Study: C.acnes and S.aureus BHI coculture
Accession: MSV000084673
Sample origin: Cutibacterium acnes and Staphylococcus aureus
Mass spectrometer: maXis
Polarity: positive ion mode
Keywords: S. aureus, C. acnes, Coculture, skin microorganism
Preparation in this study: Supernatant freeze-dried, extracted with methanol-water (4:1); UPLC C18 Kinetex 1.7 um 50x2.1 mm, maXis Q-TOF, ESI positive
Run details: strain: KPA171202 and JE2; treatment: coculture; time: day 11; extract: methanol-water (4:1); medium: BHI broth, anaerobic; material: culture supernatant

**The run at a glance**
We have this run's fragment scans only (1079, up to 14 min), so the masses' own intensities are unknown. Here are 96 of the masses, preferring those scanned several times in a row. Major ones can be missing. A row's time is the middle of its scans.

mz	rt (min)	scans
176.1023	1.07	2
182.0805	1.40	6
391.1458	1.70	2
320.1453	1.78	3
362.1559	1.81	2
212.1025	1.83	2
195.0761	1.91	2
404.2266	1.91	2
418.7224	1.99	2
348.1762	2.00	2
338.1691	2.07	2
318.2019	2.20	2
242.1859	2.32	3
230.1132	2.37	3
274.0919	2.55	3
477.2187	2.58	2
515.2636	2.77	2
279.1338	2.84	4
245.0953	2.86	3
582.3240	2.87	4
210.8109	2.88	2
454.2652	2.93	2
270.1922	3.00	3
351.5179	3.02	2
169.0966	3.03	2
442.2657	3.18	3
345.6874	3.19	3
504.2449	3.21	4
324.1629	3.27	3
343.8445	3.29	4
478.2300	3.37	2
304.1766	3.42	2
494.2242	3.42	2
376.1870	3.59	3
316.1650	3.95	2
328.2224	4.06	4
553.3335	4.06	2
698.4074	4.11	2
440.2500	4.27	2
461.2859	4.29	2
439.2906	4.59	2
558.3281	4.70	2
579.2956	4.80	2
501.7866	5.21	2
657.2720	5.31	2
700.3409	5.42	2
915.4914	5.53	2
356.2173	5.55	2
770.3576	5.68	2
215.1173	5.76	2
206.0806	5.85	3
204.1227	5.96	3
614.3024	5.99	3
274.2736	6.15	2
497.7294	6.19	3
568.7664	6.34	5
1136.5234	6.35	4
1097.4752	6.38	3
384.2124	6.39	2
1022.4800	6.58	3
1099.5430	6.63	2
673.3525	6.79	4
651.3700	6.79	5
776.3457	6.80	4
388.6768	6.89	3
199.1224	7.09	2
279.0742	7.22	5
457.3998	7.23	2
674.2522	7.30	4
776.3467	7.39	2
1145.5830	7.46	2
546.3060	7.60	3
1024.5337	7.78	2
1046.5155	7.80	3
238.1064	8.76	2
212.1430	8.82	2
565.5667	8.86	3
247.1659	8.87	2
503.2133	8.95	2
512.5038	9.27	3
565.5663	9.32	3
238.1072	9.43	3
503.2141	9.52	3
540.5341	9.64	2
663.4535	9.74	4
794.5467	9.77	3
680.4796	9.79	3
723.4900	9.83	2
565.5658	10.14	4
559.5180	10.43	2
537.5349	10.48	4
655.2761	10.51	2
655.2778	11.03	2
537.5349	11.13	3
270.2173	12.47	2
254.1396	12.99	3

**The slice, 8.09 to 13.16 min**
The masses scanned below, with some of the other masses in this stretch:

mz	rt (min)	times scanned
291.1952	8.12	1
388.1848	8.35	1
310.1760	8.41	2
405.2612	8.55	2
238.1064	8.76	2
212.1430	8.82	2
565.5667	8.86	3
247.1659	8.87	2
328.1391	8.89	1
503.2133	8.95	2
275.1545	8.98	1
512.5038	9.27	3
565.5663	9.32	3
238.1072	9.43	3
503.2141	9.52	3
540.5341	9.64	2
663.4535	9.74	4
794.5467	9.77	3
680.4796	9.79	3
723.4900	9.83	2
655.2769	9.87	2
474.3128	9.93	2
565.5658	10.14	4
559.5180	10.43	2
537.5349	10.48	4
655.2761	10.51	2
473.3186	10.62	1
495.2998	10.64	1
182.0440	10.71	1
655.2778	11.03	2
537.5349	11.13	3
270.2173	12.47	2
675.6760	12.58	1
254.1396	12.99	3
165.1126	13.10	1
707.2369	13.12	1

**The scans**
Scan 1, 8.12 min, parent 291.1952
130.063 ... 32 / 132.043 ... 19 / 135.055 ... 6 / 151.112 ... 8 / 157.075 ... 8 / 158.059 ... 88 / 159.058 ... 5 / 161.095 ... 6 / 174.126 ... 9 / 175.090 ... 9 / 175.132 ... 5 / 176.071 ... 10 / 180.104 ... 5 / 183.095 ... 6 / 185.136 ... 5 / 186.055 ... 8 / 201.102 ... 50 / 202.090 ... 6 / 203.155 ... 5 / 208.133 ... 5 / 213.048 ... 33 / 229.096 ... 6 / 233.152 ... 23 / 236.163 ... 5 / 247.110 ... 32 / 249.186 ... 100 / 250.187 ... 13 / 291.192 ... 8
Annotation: Best ion formula, uncertain: C18H27O3+. The call may need more than this one scan. Much of the strong signal is not assigned to this ion.

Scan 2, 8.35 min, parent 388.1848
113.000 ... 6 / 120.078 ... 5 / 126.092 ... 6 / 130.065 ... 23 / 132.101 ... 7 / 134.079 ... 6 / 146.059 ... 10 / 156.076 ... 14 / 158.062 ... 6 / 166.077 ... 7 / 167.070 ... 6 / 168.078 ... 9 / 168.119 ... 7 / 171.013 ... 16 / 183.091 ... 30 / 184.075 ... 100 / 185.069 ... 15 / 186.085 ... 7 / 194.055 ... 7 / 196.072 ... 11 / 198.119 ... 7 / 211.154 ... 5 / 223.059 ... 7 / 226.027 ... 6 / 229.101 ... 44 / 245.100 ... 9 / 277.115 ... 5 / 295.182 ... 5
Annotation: Fragments with one fitting formula: 167.070 C9H11O3+, 156.076 C6H10N3O2+.

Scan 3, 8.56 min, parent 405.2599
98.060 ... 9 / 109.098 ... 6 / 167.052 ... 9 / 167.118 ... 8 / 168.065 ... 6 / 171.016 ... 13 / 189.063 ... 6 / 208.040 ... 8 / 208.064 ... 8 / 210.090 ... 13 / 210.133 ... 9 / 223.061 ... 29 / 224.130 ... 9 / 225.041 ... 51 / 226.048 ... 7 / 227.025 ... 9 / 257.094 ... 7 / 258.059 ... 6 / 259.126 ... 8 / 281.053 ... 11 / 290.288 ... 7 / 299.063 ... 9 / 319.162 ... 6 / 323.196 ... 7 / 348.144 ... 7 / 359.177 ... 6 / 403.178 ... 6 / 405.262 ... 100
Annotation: Fragments with one fitting formula: 168.065 C8H10NO3+, 167.118 C9H15N2O+, 98.060 C5H8NO+.

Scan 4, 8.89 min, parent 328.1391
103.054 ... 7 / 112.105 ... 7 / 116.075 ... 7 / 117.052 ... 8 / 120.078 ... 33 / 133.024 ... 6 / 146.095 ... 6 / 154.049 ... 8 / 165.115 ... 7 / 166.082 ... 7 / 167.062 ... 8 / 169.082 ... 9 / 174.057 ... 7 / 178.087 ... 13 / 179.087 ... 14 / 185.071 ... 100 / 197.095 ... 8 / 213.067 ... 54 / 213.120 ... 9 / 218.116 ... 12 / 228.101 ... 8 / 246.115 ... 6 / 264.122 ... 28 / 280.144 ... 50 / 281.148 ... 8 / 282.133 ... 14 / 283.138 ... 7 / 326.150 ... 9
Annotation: Losses from the precursor: CH2O2 to 282.133, CH2O2 + H2O to 264.122. Fragments with one fitting formula: 154.049 C7H8NO3+, 103.054 C8H7+.

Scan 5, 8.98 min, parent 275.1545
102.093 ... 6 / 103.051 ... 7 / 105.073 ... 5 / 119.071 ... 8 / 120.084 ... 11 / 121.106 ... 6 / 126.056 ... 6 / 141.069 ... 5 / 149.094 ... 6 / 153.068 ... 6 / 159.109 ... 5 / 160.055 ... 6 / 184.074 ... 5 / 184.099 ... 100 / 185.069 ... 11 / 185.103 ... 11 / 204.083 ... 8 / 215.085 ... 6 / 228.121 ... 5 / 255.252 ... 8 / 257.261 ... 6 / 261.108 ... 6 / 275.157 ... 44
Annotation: Formula candidates: C19H19N2+, score 0.15. Fragments with one fitting formula: 141.069 C11H9+.

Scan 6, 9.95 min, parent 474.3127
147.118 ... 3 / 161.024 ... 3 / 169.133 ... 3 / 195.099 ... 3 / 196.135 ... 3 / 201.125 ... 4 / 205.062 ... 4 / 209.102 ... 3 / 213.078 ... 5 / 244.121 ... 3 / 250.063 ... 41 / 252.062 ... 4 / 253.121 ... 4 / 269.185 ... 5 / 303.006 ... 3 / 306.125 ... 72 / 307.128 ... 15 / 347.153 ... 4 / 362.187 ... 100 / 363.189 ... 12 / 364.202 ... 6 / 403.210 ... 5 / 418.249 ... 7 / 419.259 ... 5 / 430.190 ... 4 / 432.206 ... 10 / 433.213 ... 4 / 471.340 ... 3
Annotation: Best ion formula, uncertain: C28H45NO3P+. Class: Benzene and substituted derivatives.
Ranked candidates for C28H44NO3P [M+H]+: CC(C)(C)c1ccc(OP(N)(=O)Oc2ccc(C(C)(C)C)cc2C(C)(C)C)c(C(C)(C)C)c1 (in silico), p=18%; not listed, p=82%
Assigned peaks: 250.063 C12H13NO3P+; 306.125 C16H21NO3P+; 362.187 C20H29NO3P+; 364.202 C20H31NO3P+; 418.249 C24H37NO3P+ (loss of C4H8)

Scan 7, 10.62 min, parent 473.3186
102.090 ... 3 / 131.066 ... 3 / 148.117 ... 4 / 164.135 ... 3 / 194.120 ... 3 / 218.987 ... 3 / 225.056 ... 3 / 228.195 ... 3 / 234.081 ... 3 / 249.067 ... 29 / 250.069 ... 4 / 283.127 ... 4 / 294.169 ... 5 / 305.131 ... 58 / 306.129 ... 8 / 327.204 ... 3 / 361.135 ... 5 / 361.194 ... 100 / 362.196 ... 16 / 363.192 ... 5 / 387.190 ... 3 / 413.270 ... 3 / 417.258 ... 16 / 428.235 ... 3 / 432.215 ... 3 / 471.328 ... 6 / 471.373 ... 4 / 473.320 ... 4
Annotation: Best ion formula, uncertain: C29H46O3P+. This scan alone may not settle the call.

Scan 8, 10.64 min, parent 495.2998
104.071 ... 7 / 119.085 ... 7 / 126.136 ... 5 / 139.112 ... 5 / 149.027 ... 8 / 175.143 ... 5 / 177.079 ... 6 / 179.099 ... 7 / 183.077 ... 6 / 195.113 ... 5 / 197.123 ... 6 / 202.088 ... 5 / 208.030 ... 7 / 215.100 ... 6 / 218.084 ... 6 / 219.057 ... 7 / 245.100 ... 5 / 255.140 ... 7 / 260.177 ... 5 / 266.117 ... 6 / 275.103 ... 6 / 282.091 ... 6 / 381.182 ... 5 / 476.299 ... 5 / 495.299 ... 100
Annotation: The ion is C29H45NaO3P+. This ion alone may not settle the call.

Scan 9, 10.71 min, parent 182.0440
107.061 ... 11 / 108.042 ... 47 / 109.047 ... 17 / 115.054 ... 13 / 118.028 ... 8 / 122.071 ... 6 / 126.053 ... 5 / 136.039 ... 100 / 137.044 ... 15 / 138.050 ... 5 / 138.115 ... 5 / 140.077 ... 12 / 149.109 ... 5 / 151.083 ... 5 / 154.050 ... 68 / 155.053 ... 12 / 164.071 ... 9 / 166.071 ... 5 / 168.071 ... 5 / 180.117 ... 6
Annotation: Best ion formula, uncertain: C8H8NO4+. The call may need more than this one scan.

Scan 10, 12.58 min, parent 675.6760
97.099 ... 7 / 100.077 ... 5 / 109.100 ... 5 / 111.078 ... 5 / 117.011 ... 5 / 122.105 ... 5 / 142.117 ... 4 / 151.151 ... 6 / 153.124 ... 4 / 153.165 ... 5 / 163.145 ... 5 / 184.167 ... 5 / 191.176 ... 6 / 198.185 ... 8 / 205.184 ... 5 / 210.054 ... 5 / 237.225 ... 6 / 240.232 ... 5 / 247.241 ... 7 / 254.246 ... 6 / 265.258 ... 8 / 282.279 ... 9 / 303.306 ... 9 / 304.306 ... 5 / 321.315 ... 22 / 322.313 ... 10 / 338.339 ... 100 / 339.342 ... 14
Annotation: The ion at 338.339 would be the monomer if this is a proton-bound dimer. Formula candidates: C44H87N2O2+, score 0.37.

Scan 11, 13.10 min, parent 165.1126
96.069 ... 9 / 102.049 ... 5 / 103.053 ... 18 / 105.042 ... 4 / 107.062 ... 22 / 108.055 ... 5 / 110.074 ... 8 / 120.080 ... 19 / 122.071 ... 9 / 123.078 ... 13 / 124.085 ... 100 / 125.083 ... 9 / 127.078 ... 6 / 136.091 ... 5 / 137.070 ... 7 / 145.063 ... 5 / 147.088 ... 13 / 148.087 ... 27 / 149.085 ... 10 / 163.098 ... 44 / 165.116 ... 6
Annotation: Losses from the precursor: NH3 to 148.087. Fragments with one fitting formula: 122.071 C6H8N3+, 120.080 C8H10N+. Commonly read as 120.080 (phenylalanine immonium), though other structures fit.

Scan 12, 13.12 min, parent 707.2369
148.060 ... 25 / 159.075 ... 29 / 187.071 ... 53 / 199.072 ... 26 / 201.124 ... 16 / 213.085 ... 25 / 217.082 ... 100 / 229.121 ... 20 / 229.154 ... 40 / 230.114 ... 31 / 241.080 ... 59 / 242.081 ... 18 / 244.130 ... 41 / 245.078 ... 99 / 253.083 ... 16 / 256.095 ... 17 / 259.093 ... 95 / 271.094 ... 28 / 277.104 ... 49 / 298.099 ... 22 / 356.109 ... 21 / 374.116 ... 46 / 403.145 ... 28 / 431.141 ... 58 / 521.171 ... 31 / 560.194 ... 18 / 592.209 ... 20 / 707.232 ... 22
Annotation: Formula candidates: C24H44N4O18P+, score 0.19. Fragments with one fitting formula: 159.075 C6H11N2O3+.

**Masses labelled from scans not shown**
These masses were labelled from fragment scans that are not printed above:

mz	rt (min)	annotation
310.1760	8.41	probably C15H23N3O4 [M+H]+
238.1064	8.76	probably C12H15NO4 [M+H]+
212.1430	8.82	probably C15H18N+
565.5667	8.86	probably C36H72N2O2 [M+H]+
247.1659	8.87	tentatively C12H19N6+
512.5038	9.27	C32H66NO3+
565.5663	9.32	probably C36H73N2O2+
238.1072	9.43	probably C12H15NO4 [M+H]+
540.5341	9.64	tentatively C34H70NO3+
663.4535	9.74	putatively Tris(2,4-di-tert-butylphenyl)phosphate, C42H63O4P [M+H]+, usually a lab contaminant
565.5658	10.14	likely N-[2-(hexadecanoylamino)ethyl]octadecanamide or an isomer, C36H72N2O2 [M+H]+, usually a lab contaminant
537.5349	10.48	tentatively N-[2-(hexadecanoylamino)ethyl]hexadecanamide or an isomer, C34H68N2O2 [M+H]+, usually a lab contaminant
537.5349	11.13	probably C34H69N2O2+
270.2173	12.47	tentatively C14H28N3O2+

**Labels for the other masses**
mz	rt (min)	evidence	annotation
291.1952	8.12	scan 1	tentatively C18H27O3+ (the spectrum may be mixed)
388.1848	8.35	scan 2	unlabelled
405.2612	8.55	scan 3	unlabelled
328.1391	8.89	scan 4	unlabelled
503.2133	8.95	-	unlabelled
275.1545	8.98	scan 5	unlabelled
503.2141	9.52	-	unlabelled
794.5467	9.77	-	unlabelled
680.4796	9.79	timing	probably [M+NH4]+ of the molecule that gives 663.4535 (putatively Tris(2,4-di-tert-butylphenyl)phosphate), usually a lab contaminant
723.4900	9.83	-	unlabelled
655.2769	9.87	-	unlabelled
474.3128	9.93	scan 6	tentatively C28H45NO3P+
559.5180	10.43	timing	probably [M+Na]+ of the molecule that gives 537.5349 (tentatively N-[2-(hexadecanoylamino)ethyl]hexadecanamide or an isomer), usually a lab contaminant
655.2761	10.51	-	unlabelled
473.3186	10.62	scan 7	tentatively C29H46O3P+
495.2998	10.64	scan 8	probably C29H45NaO3P+
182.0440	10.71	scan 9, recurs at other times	tentatively C8H8NO4+ (perhaps background, or a peak's tail)
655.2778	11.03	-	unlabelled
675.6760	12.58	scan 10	unlabelled
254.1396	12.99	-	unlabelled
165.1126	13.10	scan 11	unlabelled
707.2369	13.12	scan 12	unlabelled

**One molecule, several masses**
- At 9.74 min, 2 masses probably come from one molecule, putatively Tris(2,4-di-tert-butylphenyl)phosphate (C42H63O4P), usually a lab contaminant: 663.4535 [M+H]+ and 680.4796 [M+NH4]+.
- At 10.48 min, 2 masses probably come from one molecule, tentatively N-[2-(hexadecanoylamino)ethyl]hexadecanamide or an isomer (C34H68N2O2), usually a lab contaminant: 537.5349 [M+H]+ and 559.5180 [M+Na]+.